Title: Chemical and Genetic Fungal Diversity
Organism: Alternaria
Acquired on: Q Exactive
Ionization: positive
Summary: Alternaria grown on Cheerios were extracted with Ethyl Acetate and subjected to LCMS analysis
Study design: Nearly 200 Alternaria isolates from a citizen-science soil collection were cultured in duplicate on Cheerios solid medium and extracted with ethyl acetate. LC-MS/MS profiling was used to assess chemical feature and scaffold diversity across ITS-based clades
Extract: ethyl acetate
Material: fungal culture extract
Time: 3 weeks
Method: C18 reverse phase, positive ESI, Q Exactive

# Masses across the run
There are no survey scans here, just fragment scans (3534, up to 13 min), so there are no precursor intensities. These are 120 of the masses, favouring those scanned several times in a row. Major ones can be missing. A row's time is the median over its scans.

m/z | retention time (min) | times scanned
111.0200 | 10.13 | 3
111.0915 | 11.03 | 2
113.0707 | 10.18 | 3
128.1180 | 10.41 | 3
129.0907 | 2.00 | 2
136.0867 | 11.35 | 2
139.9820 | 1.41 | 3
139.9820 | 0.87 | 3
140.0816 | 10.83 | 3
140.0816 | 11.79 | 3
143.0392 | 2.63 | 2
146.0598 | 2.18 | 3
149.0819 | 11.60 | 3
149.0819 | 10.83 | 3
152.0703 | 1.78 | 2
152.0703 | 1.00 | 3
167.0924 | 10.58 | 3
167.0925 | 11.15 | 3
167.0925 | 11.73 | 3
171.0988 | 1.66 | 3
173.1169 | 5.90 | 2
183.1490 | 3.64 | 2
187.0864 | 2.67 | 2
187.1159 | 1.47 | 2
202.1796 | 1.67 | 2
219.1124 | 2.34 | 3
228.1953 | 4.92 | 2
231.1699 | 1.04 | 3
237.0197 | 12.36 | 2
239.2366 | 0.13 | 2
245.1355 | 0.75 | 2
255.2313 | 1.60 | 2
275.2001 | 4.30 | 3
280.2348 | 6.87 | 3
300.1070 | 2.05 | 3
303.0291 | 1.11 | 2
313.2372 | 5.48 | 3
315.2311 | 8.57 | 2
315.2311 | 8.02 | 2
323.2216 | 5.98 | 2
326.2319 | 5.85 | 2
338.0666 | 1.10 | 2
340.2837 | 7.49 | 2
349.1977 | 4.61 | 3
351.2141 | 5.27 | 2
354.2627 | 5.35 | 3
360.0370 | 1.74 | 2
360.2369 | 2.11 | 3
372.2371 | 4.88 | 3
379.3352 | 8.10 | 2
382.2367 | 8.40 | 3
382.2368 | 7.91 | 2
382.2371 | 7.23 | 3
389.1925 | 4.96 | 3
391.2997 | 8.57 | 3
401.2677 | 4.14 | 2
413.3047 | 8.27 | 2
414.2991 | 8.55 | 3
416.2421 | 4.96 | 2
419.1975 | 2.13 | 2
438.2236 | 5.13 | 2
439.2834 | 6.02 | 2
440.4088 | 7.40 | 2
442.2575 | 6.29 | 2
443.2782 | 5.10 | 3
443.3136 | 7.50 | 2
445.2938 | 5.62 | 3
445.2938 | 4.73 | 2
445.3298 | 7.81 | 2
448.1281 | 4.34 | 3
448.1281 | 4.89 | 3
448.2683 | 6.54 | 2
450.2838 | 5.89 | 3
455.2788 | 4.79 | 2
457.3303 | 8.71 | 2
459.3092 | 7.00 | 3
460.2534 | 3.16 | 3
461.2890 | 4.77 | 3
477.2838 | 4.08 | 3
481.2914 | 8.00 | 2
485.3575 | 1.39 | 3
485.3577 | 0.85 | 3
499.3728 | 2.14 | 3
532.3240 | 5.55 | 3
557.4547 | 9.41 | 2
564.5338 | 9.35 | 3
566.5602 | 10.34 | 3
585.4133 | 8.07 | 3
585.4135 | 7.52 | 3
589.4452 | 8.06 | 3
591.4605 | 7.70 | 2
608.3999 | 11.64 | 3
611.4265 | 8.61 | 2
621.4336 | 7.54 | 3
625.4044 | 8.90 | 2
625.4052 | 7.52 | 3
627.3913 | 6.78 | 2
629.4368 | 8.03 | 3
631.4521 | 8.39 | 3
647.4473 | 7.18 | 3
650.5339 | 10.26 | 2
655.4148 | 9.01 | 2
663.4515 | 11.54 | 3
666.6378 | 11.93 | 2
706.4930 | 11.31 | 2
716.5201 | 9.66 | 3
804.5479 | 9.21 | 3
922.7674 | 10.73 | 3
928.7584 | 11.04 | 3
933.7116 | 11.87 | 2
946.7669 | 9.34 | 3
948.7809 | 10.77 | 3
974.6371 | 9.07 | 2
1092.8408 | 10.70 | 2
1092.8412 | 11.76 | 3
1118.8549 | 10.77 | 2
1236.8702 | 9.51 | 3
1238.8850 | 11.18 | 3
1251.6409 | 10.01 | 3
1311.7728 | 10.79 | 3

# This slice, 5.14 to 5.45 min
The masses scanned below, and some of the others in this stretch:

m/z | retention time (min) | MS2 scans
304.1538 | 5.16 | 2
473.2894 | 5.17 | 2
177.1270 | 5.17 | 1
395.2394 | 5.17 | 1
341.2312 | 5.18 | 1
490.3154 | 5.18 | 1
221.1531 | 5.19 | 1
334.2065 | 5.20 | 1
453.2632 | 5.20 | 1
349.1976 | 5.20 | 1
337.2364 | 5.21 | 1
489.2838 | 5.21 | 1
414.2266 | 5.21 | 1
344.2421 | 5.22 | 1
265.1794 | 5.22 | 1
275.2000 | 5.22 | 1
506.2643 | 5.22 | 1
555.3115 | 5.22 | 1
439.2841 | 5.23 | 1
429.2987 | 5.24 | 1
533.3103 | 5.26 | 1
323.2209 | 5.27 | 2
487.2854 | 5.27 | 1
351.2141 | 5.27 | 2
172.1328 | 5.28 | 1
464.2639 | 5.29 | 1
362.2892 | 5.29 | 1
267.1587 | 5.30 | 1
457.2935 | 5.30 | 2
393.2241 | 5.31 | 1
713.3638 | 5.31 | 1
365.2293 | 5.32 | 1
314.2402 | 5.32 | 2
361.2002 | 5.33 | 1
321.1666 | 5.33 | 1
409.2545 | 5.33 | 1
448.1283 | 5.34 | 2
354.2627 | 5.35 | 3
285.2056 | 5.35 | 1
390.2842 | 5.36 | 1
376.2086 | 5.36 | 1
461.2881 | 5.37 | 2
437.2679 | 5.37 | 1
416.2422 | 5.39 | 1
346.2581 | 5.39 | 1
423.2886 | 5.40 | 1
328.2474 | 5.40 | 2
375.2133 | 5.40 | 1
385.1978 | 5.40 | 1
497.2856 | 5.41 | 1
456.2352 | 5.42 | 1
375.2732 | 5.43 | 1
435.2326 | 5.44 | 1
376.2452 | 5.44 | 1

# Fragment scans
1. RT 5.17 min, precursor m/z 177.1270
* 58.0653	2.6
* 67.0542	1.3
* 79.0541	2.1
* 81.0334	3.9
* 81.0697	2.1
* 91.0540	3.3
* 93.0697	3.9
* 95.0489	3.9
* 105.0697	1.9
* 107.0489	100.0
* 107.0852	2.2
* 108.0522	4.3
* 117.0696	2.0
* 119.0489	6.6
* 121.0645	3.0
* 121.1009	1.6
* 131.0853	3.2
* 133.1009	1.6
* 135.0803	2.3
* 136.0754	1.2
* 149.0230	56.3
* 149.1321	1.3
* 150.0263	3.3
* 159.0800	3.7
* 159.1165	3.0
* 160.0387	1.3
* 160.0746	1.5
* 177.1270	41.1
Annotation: Ion formula C12H17O+; adduct and structure open. Confidence 1.00.
Peak formulas, by exact mass:
  107.0489: C7H7O+
  119.0489: C8H7O+
  177.1270: precursor

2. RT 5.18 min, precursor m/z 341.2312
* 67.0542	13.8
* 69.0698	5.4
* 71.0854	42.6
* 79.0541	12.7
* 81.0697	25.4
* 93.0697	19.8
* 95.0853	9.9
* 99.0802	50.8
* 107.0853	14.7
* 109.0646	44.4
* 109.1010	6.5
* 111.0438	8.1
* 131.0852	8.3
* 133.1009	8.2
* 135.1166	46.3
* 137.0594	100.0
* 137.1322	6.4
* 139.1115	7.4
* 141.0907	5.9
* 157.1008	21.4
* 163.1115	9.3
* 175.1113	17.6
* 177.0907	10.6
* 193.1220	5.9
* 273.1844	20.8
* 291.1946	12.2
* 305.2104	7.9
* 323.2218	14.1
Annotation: Ion formula C19H33O5+; adduct and structure open. Confidence 1.00.
Peak formulas, by exact mass:
  67.0542: C5H7+
  69.0698: C5H9+
  71.0854: C5H11+
  79.0541: C6H7+
  81.0697: C6H9+
  93.0697: C7H9+
  95.0853: C7H11+
  99.0802: C6H11O+
  107.0853: C8H11+
  109.0646: C7H9O+
  109.1010: C8H13+
  111.0438: C6H7O2+
  131.0852: C10H11+
  133.1009: C10H13+
  135.1166: C10H15+
  137.0594: C8H9O2+
  137.1322: C10H17+
  139.1115: C9H15O+
  141.0907: C8H13O2+
  157.1008: C12H13+
  163.1115: C11H15O+
  175.1113: C12H15O+
  177.0907: C11H13O2+
  193.1220: C12H17O2+
  273.1844: C18H25O2+
  291.1946: C18H27O3+
  305.2104: C19H29O3+
  323.2218: C19H31O4+

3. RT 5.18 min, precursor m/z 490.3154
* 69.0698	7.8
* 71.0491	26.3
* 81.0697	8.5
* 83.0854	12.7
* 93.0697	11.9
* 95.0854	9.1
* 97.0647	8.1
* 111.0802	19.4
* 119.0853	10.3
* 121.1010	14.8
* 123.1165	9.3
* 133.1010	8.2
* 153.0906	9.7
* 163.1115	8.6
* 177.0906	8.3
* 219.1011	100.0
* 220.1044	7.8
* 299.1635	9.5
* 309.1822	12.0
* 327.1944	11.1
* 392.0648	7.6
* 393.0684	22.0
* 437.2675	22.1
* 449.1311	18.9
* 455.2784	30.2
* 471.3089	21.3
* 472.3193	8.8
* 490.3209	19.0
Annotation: C28H44NO6+; most likely C28H40O6 as [M+NH4]+. No structure assigned. Confidence 0.93.
Peak formulas, by exact mass:
  69.0698: C5H9+
  71.0491: C4H7O+
  81.0697: C6H9+
  83.0854: C6H11+
  93.0697: C7H9+
  95.0854: C7H11+
  97.0647: C6H9O+
  111.0802: C7H11O+
  119.0853: C9H11+
  123.1165: C9H15+
  133.1010: C10H13+
  153.0906: C9H13O2+
  163.1115: C11H15O+
  177.0906: C11H13O2+
  219.1011: C13H15O3+
  299.1635: C19H23O3+
  327.1944: C21H27O3+
  437.2675: C28H37O4+
  455.2784: C28H39O5+
  490.3209: precursor

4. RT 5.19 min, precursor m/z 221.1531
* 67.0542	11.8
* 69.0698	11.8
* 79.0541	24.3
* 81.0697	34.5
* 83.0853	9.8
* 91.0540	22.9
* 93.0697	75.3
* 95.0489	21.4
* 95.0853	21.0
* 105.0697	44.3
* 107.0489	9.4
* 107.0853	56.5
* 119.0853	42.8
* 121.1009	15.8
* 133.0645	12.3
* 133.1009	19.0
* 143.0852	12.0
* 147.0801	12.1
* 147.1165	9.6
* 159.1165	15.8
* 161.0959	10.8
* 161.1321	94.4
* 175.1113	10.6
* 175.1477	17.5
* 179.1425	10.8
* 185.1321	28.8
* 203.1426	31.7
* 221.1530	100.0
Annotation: Level 3: related to the [M+H-H2O]+ ion of Walleminone, C=C1CC(O)C(O)C(C)C(=O)CC2C1CC2(C)C, with -CH2 (-14.0157 Da). (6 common, 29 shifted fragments) Ion formula C14H21O2+. The scaffold is a hypothesis.
Peak formulas, by exact mass:
  67.0542: C5H7+
  69.0698: C5H9+
  79.0541: C6H7+
  81.0697: C6H9+
  83.0853: C6H11+
  91.0540: C7H7+
  93.0697: C7H9+
  95.0489: C6H7O+
  95.0853: C7H11+
  105.0697: C8H9+
  107.0489: C7H7O+
  107.0853: C8H11+
  119.0853: C9H11+
  133.0645: C9H9O+
  133.1009: C10H13+
  143.0852: C11H11+
  147.0801: C10H11O+
  147.1165: C11H15+
  159.1165: C12H15+
  161.0959: C11H13O+
  161.1321: C12H17+
  175.1113: C12H15O+
  175.1477: C13H19+
  185.1321: C14H17+
  203.1426: C14H19O+
  221.1530: precursor

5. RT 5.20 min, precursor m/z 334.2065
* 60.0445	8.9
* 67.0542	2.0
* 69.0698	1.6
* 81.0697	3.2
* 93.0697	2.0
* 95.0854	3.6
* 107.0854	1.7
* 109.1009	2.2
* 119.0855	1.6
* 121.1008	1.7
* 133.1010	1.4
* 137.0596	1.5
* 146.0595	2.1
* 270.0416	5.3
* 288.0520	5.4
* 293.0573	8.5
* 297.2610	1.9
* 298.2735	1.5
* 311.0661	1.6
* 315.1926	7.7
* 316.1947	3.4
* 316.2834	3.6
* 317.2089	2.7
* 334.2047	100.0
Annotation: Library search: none. No confident formula. Fragments with one fitting formula: 133.1010 C10H13+, 119.0855 C9H11+, 109.1009 C8H13+, 107.0854 C8H11+, 95.0854 C7H11+, 93.0697 C7H9+, 81.0697 C6H9+, 69.0698 C5H9+, 67.0542 C5H7+, 60.0445 C2H6NO+.

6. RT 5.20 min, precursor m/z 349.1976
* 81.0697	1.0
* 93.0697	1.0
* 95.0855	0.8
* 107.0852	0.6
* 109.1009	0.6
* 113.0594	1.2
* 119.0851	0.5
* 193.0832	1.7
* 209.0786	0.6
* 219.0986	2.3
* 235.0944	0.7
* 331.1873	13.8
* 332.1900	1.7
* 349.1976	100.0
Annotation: C18H30NaO5+; most likely C18H30O5 as [M+Na]+. No structure assigned. Confidence 0.93.
Ranked candidates for C18H30O5 [M+Na]+:
  2,3-dinor-15-F2t-IsoP, CCCCCC(O)C=CC1C(O)CC(O)C1CC=CCC(=O)O: 7%
  16-D1c-PhytoP, CCC(O)C=CC1C(=O)CC(O)C1CCCCCCCC(=O)O: 3%
  none of these: 90%
Peak formulas, by exact mass:
  81.0697: C6H9+
  93.0697: C7H9+
  95.0855: C7H11+
  109.1009: C8H13+
  113.0594: C6H9O2+
  193.0832: C9H14NaO3+
  209.0786: C9H14NaO4+
  219.0986: C11H16NaO3+
  235.0944: C11H16NaO4+
  331.1873: C18H28NaO4+
  349.1976: precursor

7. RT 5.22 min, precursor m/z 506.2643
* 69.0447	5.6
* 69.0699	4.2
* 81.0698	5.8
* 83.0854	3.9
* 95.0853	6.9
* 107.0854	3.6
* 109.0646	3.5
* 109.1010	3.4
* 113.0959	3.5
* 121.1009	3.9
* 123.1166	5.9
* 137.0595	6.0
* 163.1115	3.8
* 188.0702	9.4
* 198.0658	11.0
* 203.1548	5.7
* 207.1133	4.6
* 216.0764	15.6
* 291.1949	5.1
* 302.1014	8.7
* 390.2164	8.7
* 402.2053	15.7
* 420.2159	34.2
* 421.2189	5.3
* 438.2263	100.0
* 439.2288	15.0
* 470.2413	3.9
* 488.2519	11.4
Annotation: Best ion formula, uncertain: C29H36N3O5+. Confidence 0.82.
Peak formulas, by exact mass:
  69.0447: C3H5N2+
  69.0699: C5H9+
  81.0698: C6H9+
  95.0853: C7H11+
  123.1166: C9H15+
  137.0595: C8H9O2+
  188.0702: C11H10NO2+
  198.0658: C11H8N3O+
  203.1548: C13H19N2+
  207.1133: C11H15N2O2+
  216.0764: C11H10N3O2+
  291.1949: C18H27O3+
  302.1014: C16H16NO5+
  390.2164: C24H28N3O2+
  402.2053: C26H28NO3+
  420.2159: C26H30NO4+
  438.2263: C26H32NO5+
  488.2519: C29H34N3O4+

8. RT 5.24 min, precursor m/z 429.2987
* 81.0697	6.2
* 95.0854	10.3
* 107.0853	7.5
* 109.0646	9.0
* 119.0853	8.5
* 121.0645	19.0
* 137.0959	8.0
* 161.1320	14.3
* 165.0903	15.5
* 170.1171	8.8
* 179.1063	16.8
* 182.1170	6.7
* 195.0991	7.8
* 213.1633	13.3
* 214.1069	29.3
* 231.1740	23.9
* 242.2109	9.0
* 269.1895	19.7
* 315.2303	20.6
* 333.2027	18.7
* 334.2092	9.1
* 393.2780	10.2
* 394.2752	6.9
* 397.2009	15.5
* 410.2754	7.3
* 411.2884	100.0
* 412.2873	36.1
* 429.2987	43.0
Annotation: C27H41O4+; most likely C27H40O4 as [M+H]+. No structure assigned. Confidence 0.78.
Peak formulas, by exact mass:
  81.0697: C6H9+
  95.0854: C7H11+
  107.0853: C8H11+
  109.0646: C7H9O+
  119.0853: C9H11+
  121.0645: C8H9O+
  137.0959: C9H13O+
  161.1320: C12H17+
  165.0903: C10H13O2+
  179.1063: C11H15O2+
  213.1633: C16H21+
  231.1740: C16H23O+
  269.1895: C19H25O+
  315.2303: C21H31O2+
  393.2780: C27H37O2+
  411.2884: C27H39O3+
  429.2987: precursor

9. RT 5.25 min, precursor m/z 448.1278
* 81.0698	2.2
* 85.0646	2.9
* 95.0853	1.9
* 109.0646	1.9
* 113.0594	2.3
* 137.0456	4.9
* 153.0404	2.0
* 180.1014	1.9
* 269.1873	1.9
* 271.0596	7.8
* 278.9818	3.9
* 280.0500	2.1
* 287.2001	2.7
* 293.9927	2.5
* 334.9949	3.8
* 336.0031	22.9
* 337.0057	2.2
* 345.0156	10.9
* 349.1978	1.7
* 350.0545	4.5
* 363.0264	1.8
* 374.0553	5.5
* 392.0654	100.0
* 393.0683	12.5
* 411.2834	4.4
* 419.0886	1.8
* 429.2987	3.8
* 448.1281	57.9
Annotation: Reads as metal adduct ion. Confidence 0.50.

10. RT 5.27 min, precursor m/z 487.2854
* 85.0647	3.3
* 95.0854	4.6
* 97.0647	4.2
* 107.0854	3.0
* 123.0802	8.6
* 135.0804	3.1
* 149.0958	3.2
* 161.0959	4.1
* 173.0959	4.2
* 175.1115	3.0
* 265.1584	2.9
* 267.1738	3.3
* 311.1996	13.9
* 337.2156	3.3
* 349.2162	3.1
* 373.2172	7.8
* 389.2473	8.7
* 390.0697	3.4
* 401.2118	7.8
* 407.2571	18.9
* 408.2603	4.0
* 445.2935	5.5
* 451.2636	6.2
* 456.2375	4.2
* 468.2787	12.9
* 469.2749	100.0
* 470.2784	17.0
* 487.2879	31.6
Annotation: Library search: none. No confident formula. Neutral losses: H2O to 469.2749. Fragments with one fitting formula: 123.0802 C8H11O+.

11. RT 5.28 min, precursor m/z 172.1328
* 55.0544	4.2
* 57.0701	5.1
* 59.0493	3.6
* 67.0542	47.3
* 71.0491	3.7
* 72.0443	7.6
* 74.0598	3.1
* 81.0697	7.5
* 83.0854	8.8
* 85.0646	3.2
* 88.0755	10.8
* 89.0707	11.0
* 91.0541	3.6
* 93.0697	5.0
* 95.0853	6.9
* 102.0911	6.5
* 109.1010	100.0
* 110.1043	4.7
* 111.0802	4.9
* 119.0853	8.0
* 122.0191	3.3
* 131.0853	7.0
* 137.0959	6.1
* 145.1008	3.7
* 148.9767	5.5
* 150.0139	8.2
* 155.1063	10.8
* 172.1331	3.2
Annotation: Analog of FA 9:2; mass difference +17.0265, +H3N. (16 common, 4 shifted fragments) That gives C9H18NO2+. The link is tentative.
Peak formulas, by exact mass:
  55.0544: C4H7+
  57.0701: C4H9+
  59.0493: C3H7O+
  67.0542: C5H7+
  71.0491: C4H7O+
  74.0598: C3H8NO+
  81.0697: C6H9+
  83.0854: C6H11+
  85.0646: C5H9O+
  88.0755: C4H10NO+
  91.0541: C7H7+
  93.0697: C7H9+
  95.0853: C7H11+
  102.0911: C5H12NO+
  109.1010: C8H13+
  111.0802: C7H11O+
  119.0853: C9H11+
  137.0959: C9H13O+
  155.1063: C9H15O2+
  172.1331: precursor

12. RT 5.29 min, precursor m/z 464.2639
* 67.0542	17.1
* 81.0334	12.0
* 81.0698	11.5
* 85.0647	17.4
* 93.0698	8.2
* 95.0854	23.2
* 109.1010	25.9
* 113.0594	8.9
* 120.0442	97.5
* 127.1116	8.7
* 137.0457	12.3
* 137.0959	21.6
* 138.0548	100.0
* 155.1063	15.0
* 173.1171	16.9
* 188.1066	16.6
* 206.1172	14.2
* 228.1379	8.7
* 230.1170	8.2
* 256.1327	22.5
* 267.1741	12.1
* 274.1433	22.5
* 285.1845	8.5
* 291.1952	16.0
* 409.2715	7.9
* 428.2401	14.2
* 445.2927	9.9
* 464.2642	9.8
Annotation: Best ion formula, uncertain: C25H38NO7+. Confidence 0.78.
Peak formulas, by exact mass:
  67.0542: C5H7+
  81.0334: C5H5O+
  81.0698: C6H9+
  85.0647: C5H9O+
  93.0698: C7H9+
  95.0854: C7H11+
  109.1010: C8H13+
  113.0594: C6H9O2+
  120.0442: C7H6NO+
  127.1116: C8H15O+
  137.0959: C9H13O+
  138.0548: C7H8NO2+
  155.1063: C9H15O2+
  173.1171: C9H17O3+
  188.1066: C12H14NO+
  206.1172: C12H16NO2+
  228.1379: C15H18NO+
  230.1170: C14H16NO2+
  256.1327: C16H18NO2+
  267.1741: C19H23O+
  274.1433: C16H20NO3+
  285.1845: C19H25O2+
  291.1952: C18H27O3+
  464.2642: precursor

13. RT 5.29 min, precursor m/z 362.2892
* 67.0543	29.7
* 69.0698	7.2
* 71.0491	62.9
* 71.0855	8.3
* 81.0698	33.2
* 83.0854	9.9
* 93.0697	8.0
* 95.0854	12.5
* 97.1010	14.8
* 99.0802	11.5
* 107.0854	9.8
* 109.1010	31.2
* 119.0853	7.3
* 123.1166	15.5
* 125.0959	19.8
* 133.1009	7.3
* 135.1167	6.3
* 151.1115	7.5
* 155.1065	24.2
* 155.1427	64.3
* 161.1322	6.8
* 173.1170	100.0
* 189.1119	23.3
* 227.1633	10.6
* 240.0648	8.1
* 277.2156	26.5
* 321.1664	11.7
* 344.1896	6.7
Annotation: A weak lead: FA 19:1;O3, C19H36O5, [M+NH4]+. Confidence 0.65.
Peak formulas, by exact mass:
  67.0543: C5H7+
  69.0698: C5H9+
  71.0491: C4H7O+
  71.0855: C5H11+
  81.0698: C6H9+
  83.0854: C6H11+
  93.0697: C7H9+
  95.0854: C7H11+
  97.1010: C7H13+
  99.0802: C6H11O+
  107.0854: C8H11+
  109.1010: C8H13+
  119.0853: C9H11+
  123.1166: C9H15+
  125.0959: C8H13O+
  133.1009: C10H13+
  135.1167: C10H15+
  151.1115: C10H15O+
  155.1065: C9H15O2+
  155.1427: C10H19O+
  161.1322: C12H17+
  173.1170: C9H17O3+
  189.1119: C9H17O4+
  277.2156: C18H29O2+

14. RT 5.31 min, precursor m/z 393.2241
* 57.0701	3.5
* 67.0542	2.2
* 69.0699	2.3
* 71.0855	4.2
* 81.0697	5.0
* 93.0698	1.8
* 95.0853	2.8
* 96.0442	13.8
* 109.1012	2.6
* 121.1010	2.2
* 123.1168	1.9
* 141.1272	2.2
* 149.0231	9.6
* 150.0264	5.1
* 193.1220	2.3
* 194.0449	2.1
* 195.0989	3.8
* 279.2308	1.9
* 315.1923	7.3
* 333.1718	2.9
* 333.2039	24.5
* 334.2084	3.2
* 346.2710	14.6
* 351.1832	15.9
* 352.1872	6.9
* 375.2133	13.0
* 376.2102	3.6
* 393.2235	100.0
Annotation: C20H34NaO6+; most likely C20H34O6 as [M+Na]+. No structure assigned. Confidence 0.95.
Peak formulas, by exact mass:
  57.0701: C4H9+
  67.0542: C5H7+
  69.0699: C5H9+
  71.0855: C5H11+
  81.0697: C6H9+
  93.0698: C7H9+
  95.0853: C7H11+
  109.1012: C8H13+
  123.1168: C9H15+
  141.1272: C9H17O+
  149.0231: C8H5O3+
  193.1220: C12H17O2+
  195.0989: C9H16NaO3+
  279.2308: C18H31O2+
  315.1923: C18H28NaO3+
  333.2039: C18H30NaO4+
  375.2133: C20H32NaO5+
  393.2235: precursor

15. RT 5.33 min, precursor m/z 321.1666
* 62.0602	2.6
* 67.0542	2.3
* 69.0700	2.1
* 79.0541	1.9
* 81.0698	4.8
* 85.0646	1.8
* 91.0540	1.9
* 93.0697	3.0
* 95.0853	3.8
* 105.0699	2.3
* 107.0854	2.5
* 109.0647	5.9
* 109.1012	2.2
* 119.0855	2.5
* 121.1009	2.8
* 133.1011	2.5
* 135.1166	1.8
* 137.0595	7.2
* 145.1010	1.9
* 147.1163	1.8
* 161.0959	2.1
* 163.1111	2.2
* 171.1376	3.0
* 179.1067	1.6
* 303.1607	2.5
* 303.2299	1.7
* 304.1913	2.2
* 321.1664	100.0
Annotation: Best ion formula, uncertain: C16H26NaO5+. Another ion of the same compound would help confirm this. Confidence 0.80.
Peak formulas, by exact mass:
  67.0542: C5H7+
  69.0700: C5H9+
  79.0541: C6H7+
  81.0698: C6H9+
  85.0646: C5H9O+
  91.0540: C7H7+
  93.0697: C7H9+
  95.0853: C7H11+
  105.0699: C8H9+
  107.0854: C8H11+
  109.0647: C7H9O+
  109.1012: C8H13+
  119.0855: C9H11+
  133.1011: C10H13+
  135.1166: C10H15+
  137.0595: C8H9O2+
  145.1010: C11H13+
  147.1163: C11H15+
  161.0959: C11H13O+
  163.1111: C11H15O+
  171.1376: C10H19O2+
  179.1067: C11H15O2+
  321.1664: precursor

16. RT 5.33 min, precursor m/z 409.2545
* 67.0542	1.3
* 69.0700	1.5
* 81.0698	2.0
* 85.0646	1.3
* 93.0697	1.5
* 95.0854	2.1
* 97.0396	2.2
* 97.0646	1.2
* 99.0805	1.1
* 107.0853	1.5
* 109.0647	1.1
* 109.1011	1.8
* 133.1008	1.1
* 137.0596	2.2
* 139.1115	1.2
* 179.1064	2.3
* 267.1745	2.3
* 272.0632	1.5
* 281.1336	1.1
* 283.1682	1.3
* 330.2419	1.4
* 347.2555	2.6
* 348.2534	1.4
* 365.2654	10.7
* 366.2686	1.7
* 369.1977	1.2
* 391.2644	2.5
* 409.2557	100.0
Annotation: Best ion formula, uncertain: C21H38NaO6+. This scan alone may not settle the call. Confidence 0.72.
Peak formulas, by exact mass:
  67.0542: C5H7+
  69.0700: C5H9+
  81.0698: C6H9+
  85.0646: C5H9O+
  93.0697: C7H9+
  95.0854: C7H11+
  97.0646: C6H9O+
  99.0805: C6H11O+
  107.0853: C8H11+
  109.0647: C7H9O+
  109.1011: C8H13+
  133.1008: C10H13+
  137.0596: C8H9O2+
  139.1115: C9H15O+
  179.1064: C11H15O2+
  267.1745: C19H23O+
  347.2555: C20H36NaO3+
  365.2654: C20H38NaO4+
  409.2557: precursor

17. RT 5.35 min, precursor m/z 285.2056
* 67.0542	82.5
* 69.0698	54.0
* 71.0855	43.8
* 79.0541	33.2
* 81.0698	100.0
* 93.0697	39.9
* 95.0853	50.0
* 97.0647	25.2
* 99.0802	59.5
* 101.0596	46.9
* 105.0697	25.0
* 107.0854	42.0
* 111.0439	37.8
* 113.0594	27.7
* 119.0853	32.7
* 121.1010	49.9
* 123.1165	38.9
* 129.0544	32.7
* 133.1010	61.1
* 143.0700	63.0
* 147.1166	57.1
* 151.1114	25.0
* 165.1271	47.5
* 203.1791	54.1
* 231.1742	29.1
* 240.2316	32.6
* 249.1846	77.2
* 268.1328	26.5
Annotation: Ion formula C16H29O4+; adduct and structure open. Confidence 1.00.
Peak formulas, by exact mass:
  67.0542: C5H7+
  69.0698: C5H9+
  71.0855: C5H11+
  79.0541: C6H7+
  81.0698: C6H9+
  93.0697: C7H9+
  95.0853: C7H11+
  97.0647: C6H9O+
  99.0802: C6H11O+
  101.0596: C5H9O2+
  105.0697: C8H9+
  107.0854: C8H11+
  111.0439: C6H7O2+
  113.0594: C6H9O2+
  119.0853: C9H11+
  123.1165: C9H15+
  129.0544: C6H9O3+
  133.1010: C10H13+
  143.0700: C7H11O3+
  147.1166: C11H15+
  151.1114: C10H15O+
  165.1271: C11H17O+
  203.1791: C15H23+
  231.1742: C16H23O+
  249.1846: C16H25O2+

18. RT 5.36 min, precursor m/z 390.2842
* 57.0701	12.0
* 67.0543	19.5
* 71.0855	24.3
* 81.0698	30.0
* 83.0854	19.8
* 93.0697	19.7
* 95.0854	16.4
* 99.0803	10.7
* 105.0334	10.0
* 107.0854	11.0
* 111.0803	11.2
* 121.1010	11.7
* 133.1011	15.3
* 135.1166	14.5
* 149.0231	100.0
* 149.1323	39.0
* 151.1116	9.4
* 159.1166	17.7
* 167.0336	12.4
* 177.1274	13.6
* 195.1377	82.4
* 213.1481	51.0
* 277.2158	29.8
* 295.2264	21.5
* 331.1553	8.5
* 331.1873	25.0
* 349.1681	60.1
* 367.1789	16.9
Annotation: C20H40NO6+; most likely C20H36O6 as [M+NH4]+. No structure assigned. Confidence 0.97.
Peak formulas, by exact mass:
  57.0701: C4H9+
  67.0543: C5H7+
  71.0855: C5H11+
  81.0698: C6H9+
  83.0854: C6H11+
  93.0697: C7H9+
  95.0854: C7H11+
  99.0803: C6H11O+
  105.0334: C7H5O+
  107.0854: C8H11+
  111.0803: C7H11O+
  133.1011: C10H13+
  135.1166: C10H15+
  149.0231: C8H5O3+
  149.1323: C11H17+
  151.1116: C10H15O+
  159.1166: C12H15+
  167.0336: C8H7O4+
  177.1274: C12H17O+
  195.1377: C12H19O2+
  213.1481: C12H21O3+
  277.2158: C18H29O2+
  295.2264: C18H31O3+

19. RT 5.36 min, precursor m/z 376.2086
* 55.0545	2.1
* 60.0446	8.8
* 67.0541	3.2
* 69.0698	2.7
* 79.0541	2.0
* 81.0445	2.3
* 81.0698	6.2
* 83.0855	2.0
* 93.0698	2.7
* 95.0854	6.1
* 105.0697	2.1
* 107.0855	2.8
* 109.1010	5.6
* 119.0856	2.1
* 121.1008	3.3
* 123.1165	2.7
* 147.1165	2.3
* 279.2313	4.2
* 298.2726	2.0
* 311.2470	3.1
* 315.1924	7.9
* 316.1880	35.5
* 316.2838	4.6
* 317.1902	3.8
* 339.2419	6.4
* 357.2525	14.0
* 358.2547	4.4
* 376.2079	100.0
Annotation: Best ion formula, uncertain: C19H31NNaO5+. Confidence 0.83.
Peak formulas, by exact mass:
  55.0545: C4H7+
  60.0446: C2H6NO+
  67.0541: C5H7+
  69.0698: C5H9+
  79.0541: C6H7+
  81.0698: C6H9+
  83.0855: C6H11+
  93.0698: C7H9+
  95.0854: C7H11+
  105.0697: C8H9+
  107.0855: C8H11+
  109.1010: C8H13+
  119.0856: C9H11+
  123.1165: C9H15+
  147.1165: C11H15+
  279.2313: C18H31O2+
  315.1924: C18H28NaO3+
  316.1880: C17H27NNaO3+
  376.2079: precursor

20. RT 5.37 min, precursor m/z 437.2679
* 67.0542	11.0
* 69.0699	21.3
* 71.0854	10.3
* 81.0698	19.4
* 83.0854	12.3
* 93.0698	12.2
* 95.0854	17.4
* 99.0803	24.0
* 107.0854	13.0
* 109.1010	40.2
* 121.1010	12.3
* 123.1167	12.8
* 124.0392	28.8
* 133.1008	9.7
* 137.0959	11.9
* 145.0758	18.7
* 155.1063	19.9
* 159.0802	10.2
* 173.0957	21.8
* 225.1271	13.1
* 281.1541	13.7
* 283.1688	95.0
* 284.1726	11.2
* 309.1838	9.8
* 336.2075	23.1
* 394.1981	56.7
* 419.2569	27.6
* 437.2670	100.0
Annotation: Ion formula C28H37O4+; adduct and structure open. Another ion of the same compound would help confirm this. Confidence 0.91.
Peak formulas, by exact mass:
  67.0542: C5H7+
  69.0699: C5H9+
  71.0854: C5H11+
  81.0698: C6H9+
  83.0854: C6H11+
  93.0698: C7H9+
  95.0854: C7H11+
  99.0803: C6H11O+
  107.0854: C8H11+
  109.1010: C8H13+
  123.1167: C9H15+
  133.1008: C10H13+
  137.0959: C9H13O+
  155.1063: C9H15O2+
  159.0802: C11H11O+
  173.0957: C12H13O+
  225.1271: C16H17O+
  281.1541: C19H21O2+
  283.1688: C19H23O2+
  309.1838: C21H25O2+
  336.2075: C23H28O2+•
  419.2569: C28H35O3+
  437.2670: precursor

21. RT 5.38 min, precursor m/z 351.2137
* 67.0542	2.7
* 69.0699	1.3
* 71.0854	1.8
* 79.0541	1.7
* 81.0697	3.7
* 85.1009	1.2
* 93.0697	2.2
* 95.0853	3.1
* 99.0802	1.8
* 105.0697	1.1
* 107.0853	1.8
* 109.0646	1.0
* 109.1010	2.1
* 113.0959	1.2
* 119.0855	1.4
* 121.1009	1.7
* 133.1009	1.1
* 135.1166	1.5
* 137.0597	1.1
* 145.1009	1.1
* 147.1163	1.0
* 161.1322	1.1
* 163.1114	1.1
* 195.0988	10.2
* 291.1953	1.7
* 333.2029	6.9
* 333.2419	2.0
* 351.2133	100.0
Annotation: C18H32NaO5+; most likely C18H32O5 as [M+Na]+. No structure assigned. Confidence 0.96. Likely class: Fatty Acyls.
Peak formulas, by exact mass:
  67.0542: C5H7+
  69.0699: C5H9+
  71.0854: C5H11+
  79.0541: C6H7+
  81.0697: C6H9+
  85.1009: C6H13+
  93.0697: C7H9+
  95.0853: C7H11+
  99.0802: C6H11O+
  105.0697: C8H9+
  107.0853: C8H11+
  109.0646: C7H9O+
  109.1010: C8H13+
  113.0959: C7H13O+
  119.0855: C9H11+
  133.1009: C10H13+
  135.1166: C10H15+
  137.0597: C8H9O2+
  145.1009: C11H13+
  147.1163: C11H15+
  161.1322: C12H17+
  163.1114: C11H15O+
  195.0988: C9H16NaO3+
  291.1953: C18H27O3+
  333.2029: C18H30NaO4+
  351.2133: precursor

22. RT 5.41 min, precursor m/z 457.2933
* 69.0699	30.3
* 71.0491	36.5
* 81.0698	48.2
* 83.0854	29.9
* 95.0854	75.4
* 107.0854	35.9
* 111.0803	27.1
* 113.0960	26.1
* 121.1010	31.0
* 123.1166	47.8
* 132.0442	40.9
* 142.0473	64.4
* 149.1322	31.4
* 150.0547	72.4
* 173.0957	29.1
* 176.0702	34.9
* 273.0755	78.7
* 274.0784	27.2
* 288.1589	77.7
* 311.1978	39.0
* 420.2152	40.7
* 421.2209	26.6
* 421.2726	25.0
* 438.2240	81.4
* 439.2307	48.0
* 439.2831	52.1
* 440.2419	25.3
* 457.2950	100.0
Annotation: Best ion formula, uncertain: C28H41O5+. Confidence 0.59.
Peak formulas, by exact mass:
  69.0699: C5H9+
  71.0491: C4H7O+
  81.0698: C6H9+
  83.0854: C6H11+
  95.0854: C7H11+
  107.0854: C8H11+
  111.0803: C7H11O+
  113.0960: C7H13O+
  123.1166: C9H15+
  149.1322: C11H17+
  173.0957: C12H13O+
  273.0755: C15H13O5+
  421.2726: C28H37O3+
  439.2831: C28H39O4+
  457.2950: precursor

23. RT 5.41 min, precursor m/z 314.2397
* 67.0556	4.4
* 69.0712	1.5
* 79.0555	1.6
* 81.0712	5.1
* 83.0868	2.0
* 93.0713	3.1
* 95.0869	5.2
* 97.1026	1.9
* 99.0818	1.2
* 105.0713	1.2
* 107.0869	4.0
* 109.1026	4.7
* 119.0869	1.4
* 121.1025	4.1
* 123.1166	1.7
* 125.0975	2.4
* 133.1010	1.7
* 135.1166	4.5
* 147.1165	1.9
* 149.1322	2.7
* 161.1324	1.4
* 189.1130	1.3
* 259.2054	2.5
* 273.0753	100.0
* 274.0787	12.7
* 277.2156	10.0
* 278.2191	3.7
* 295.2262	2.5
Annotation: Best ion formula, uncertain: C18H33O4+. The selected precursor is its M+1 isotope peak.

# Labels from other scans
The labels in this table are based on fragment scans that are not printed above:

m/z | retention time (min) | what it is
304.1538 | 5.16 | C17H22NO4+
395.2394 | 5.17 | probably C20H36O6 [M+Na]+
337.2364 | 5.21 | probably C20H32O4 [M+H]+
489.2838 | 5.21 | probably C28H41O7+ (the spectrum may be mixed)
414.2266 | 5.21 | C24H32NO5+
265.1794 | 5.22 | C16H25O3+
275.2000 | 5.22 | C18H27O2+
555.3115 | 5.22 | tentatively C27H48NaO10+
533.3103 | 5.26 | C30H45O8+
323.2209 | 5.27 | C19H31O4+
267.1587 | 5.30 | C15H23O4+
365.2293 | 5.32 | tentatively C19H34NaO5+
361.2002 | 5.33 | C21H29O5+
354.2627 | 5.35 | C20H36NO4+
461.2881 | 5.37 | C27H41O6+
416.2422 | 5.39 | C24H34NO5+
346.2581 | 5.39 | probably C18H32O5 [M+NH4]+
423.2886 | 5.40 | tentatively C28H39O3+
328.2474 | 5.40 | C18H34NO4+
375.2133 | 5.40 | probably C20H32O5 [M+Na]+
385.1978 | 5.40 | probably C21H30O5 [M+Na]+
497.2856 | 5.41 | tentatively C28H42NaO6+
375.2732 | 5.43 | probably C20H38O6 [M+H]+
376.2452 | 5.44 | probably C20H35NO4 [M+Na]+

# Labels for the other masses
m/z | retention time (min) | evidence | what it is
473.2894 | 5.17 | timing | probably [M+H]+ of the molecule that gives 490.3154 (C28H40O6)
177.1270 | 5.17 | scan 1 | C12H17O+
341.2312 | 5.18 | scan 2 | C19H33O5+
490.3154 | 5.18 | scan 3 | probably C28H40O6 [M+NH4]+
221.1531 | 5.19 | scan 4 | C14H21O2+
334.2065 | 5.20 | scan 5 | not assigned
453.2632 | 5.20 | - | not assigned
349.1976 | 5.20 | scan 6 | probably C18H30O5 [M+Na]+
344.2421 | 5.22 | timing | probably [M+NH4]+ of the molecule that gives 349.1976 (C18H30O5)
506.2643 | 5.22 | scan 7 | tentatively C29H36N3O5+
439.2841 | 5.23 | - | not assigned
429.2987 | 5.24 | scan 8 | probably C27H40O4 [M+H]+
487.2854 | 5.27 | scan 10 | not assigned
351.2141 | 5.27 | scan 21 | probably C18H32O5 [M+Na]+
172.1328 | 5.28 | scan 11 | C9H18NO2+
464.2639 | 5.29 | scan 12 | tentatively C25H38NO7+
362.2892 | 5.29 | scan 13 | tentatively FA 19:1;O3, C19H36O5 [M+NH4]+
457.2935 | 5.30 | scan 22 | tentatively C28H41O5+
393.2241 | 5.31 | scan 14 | probably C20H34O6 [M+Na]+
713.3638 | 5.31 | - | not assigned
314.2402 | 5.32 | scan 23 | perhaps an isotope peak of C18H33O4+
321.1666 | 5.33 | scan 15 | tentatively C16H26NaO5+
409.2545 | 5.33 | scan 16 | tentatively C21H38NaO6+
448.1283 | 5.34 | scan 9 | probably a metal adduct ion
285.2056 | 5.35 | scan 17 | C16H29O4+
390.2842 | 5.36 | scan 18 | probably C20H36O6 [M+NH4]+
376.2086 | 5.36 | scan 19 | tentatively C19H31NNaO5+
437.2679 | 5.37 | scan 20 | probably C28H37O4+
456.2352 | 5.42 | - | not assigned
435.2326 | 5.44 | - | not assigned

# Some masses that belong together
- At 5.18 min, 2 masses probably come from one molecule, C28H40O6: 490.3154 [M+NH4]+ and 473.2894 [M+H]+.
- At 5.20 min, 2 masses probably come from one molecule, C18H30O5: 349.1976 [M+Na]+ and 344.2421 [M+NH4]+.